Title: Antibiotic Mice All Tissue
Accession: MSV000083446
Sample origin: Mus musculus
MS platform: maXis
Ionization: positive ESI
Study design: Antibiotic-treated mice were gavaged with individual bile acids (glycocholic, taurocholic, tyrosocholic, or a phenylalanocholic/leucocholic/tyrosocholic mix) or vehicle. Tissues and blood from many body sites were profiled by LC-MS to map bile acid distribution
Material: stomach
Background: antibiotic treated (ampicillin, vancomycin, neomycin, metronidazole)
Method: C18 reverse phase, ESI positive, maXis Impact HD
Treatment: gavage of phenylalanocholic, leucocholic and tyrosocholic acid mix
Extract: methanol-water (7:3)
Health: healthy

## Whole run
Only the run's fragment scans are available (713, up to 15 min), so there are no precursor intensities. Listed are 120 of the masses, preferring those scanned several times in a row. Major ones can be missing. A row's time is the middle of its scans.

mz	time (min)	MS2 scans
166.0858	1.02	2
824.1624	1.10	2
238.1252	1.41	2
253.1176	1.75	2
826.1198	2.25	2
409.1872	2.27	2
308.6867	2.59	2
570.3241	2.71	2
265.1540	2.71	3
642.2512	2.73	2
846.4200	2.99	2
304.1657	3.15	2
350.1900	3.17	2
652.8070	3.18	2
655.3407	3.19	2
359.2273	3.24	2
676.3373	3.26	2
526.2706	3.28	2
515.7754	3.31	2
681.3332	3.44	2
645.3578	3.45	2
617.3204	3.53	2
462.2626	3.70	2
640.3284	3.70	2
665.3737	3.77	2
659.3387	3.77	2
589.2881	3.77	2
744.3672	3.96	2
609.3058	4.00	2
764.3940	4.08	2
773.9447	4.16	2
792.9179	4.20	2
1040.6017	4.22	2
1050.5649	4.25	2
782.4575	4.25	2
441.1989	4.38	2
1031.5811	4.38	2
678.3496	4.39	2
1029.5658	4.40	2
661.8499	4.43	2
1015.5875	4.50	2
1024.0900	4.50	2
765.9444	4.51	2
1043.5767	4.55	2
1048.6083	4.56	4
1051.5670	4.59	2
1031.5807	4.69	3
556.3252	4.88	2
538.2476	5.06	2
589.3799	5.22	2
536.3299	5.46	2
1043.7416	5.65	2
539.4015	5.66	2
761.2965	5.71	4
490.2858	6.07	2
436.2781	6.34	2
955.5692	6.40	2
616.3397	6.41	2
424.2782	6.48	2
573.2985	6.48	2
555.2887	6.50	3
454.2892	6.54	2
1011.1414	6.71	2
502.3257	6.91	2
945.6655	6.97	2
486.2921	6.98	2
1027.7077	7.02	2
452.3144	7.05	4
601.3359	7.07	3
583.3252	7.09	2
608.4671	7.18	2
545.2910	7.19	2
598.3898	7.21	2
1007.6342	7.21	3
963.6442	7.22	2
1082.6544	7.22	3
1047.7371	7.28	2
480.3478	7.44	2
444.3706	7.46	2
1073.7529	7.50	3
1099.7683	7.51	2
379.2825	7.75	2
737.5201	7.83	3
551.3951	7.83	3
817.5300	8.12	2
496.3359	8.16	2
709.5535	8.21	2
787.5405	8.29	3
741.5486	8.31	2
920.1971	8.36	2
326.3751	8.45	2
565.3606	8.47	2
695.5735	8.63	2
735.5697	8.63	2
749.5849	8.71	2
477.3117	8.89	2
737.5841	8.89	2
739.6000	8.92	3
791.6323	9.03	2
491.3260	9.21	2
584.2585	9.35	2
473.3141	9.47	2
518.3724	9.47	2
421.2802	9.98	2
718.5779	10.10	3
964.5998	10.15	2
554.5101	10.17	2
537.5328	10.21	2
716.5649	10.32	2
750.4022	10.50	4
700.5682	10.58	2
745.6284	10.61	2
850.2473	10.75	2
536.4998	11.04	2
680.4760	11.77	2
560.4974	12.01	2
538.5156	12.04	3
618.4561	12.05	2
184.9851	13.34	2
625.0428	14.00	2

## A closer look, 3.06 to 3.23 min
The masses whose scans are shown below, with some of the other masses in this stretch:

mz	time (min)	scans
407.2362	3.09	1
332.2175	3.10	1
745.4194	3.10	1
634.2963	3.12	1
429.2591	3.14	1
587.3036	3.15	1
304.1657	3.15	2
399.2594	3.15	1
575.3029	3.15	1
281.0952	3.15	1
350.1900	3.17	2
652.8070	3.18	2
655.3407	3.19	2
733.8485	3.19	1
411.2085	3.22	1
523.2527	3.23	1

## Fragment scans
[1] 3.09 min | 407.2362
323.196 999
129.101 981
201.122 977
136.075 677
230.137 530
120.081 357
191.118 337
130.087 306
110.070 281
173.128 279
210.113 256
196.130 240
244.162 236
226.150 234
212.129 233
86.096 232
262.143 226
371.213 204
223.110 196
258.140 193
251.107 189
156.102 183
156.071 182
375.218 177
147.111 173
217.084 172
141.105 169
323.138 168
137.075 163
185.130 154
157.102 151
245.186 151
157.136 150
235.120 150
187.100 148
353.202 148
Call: Losses from the precursor: 2 H2O to 371.213, C6H10O5 to 245.186. Fragments with one fitting formula: 130.087 C6H12NO2+, 86.096 C5H12N+. Commonly read as 86.096 (leucine or isoleucine immonium), though other structures fit. Formula: undetermined. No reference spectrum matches.

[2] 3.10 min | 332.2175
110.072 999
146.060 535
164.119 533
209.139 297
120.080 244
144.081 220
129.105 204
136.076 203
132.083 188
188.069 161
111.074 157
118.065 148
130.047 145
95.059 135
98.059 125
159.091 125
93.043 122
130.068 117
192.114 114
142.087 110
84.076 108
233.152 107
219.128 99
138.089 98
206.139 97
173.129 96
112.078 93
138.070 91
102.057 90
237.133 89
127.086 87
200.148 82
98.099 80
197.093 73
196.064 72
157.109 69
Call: Tentative composition C15H30N3O5+. The call may need more than this one scan.

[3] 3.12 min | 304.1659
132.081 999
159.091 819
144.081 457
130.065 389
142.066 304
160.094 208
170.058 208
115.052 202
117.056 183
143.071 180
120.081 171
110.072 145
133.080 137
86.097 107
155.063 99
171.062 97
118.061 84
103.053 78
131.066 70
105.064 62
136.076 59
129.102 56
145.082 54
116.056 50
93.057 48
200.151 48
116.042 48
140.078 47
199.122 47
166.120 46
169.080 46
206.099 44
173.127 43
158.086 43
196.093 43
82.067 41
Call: Assigned ions: 159.091 C10H11N2+, 144.081 C10H10N+, 132.081 C9H10N+, 130.065 C9H8N+. Tentatively tryptophylvaline, CC(C)C(NC(=O)C(N)Cc1c[nH]c2ccccc12)C(=O)O or a related isomer (C16H21N3O3, [M+H]+).

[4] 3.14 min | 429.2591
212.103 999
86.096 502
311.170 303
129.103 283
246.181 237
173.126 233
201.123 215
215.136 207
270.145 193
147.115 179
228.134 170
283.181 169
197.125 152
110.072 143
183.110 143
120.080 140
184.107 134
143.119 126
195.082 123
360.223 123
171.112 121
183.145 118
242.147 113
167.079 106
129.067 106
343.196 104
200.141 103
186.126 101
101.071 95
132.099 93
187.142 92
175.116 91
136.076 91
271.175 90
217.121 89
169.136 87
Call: Fragments with one fitting formula: 143.119 C7H15N2O+, 120.080 C8H10N+, 101.071 C4H9N2O+, 86.096 C5H12N+. Commonly read as 86.096 (leucine or isoleucine immonium), though other structures fit. Formula: undetermined. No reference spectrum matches.

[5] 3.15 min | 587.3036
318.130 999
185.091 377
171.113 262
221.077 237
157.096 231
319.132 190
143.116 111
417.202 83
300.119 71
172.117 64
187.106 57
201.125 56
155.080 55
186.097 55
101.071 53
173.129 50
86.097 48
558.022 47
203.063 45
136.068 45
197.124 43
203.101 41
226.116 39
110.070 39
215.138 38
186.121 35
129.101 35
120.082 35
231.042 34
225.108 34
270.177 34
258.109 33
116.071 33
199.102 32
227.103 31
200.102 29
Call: Likely formula C25H42N6O10 ([M+H]+, ion C25H43N6O10+).
Structure candidates for C25H42N6O10 [M+H]+, most likely first: CC(C)CC(NC(=O)CN)C(=O)NC(C(=O)N1CCCC1C(=O)NC(CO)C(=O)NC(CC(=O)O)C(=O)O)C(C)C (in silico): 0.11; none of these: 0.89

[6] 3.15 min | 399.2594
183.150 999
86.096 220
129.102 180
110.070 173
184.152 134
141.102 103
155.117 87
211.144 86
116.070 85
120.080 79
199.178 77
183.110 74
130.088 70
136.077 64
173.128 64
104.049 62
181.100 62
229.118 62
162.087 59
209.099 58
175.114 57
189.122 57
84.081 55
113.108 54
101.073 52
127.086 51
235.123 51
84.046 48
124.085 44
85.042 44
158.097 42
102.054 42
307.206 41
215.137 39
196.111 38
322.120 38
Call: Tentative composition C19H35N4O5+. The call may need more than this one scan.

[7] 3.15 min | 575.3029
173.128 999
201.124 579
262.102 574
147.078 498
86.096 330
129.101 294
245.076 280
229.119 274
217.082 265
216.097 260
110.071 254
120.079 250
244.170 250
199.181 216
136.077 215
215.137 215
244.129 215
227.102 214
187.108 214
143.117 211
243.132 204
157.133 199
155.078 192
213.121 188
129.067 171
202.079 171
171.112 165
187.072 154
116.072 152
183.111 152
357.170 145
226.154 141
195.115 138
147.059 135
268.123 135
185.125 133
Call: Tentative composition C24H43N6O10+. The call may need more than this one scan.

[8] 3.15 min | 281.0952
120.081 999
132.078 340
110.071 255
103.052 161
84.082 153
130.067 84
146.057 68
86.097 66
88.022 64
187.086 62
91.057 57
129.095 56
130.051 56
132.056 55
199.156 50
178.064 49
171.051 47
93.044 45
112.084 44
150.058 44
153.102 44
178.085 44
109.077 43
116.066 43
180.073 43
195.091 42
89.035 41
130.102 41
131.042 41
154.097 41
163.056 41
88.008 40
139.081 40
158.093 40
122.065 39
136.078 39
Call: Tentatively 3-phenyl-2-(1,3-thiazolidine-4-carbonylamino)propanoic acid, O=C(O)C(Cc1ccccc1)NC(=O)C1CSCN1 or a related isomer (C13H16N2O3S, [M+H]+). Class: Carboxylic acids and derivatives. A better scan would help confirm this.

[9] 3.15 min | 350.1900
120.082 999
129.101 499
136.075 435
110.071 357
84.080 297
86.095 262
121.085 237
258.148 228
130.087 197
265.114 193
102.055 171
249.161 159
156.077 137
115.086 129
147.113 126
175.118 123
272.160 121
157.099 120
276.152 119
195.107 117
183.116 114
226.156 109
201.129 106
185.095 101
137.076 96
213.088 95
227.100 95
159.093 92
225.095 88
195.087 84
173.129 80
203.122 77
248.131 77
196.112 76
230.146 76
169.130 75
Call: Losses from the precursor: C8H13NO5 to 147.113. Fragments with one fitting formula: 115.086 C5H11N2O+, 102.055 C4H8NO2+, 86.095 C5H12N+, 84.080 C5H10N+. Commonly read as 86.095 (leucine or isoleucine immonium), 84.080 (lysine or pipecolate immonium), though other structures fit. Formula: undetermined. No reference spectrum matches.

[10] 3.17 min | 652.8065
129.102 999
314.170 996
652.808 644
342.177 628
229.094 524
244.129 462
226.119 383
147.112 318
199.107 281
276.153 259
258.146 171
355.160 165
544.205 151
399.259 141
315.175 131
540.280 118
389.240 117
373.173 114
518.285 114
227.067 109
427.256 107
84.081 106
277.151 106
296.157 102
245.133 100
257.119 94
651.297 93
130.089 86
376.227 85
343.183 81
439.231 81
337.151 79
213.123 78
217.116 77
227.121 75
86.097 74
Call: Fragments with one fitting formula: 86.097 C5H12N+, 84.081 C5H10N+. Formula: undetermined. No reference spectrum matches.

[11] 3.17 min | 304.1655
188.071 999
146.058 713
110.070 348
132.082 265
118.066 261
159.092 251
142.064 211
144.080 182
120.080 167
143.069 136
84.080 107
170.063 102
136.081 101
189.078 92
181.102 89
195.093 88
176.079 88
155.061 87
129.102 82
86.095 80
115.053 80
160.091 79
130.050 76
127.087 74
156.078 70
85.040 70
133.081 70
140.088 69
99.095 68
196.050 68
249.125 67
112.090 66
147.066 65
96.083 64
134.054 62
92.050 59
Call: Tentatively tryptophylvaline, CC(C)C(NC(=O)C(N)Cc1c[nH]c2ccccc12)C(=O)O or a related isomer (C16H21N3O3, [M+H]+). A better scan would help confirm this.

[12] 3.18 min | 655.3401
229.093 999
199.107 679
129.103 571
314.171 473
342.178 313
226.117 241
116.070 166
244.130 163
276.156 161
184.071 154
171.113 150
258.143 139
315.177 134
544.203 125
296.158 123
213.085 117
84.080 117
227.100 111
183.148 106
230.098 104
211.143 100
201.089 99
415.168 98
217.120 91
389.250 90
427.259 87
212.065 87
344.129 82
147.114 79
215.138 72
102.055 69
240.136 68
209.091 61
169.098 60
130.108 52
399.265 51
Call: Fragments with one fitting formula: 116.070 C5H10NO2+, 102.055 C4H8NO2+, 84.080 C5H10N+. Formula: undetermined. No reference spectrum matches.

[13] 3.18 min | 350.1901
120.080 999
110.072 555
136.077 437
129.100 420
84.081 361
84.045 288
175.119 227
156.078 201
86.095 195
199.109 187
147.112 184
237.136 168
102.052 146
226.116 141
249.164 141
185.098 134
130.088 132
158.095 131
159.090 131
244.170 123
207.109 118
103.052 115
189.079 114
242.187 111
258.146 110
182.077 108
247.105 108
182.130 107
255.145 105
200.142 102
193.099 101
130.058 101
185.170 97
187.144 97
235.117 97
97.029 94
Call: Losses from the precursor: C8H13NO5 to 147.112. Fragments with one fitting formula: 97.029 C5H5O2+, 86.095 C5H12N+, 84.081 C5H10N+, 84.045 C4H6NO+. Commonly read as 86.095 (leucine or isoleucine immonium), 84.081 (lysine or pipecolate immonium), 84.045 (glutamate or glutamine fragment), though other structures fit. Formula: undetermined. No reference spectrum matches.

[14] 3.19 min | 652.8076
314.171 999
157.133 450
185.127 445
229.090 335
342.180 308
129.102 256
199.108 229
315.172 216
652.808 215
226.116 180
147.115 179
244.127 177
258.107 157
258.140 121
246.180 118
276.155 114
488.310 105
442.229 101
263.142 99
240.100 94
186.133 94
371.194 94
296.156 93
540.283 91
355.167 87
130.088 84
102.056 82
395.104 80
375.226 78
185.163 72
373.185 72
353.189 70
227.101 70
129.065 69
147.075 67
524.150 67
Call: Fragments with one fitting formula: 102.056 C4H8NO2+. Formula: undetermined. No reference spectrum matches.

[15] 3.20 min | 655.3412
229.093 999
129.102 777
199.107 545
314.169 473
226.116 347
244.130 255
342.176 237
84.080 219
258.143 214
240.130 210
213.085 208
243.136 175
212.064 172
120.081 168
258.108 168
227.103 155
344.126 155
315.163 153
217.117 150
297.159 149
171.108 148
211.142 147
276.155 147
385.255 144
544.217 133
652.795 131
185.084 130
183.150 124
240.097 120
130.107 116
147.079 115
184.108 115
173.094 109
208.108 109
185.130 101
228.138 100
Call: Fragments with one fitting formula: 84.080 C5H10N+. Commonly read as 84.080 (lysine or pipecolate immonium), though other structures fit. Formula: undetermined. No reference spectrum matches.

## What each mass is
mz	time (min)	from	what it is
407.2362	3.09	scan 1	unknown
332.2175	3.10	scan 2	tentatively C15H30N3O5+
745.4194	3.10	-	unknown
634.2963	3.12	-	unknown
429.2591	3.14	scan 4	unknown
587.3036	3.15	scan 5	probably C25H42N6O10 [M+H]+
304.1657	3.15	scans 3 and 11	tentatively tryptophylvaline or an isomer, C16H21N3O3 [M+H]+
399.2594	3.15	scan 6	tentatively C19H35N4O5+
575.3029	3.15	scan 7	tentatively C24H43N6O10+
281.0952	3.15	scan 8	tentatively 3-phenyl-2-(1,3-thiazolidine-4-carbonylamino)propanoic acid or an isomer, C13H16N2O3S [M+H]+
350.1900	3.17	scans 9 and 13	unknown
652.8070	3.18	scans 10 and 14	unknown
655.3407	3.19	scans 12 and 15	unknown
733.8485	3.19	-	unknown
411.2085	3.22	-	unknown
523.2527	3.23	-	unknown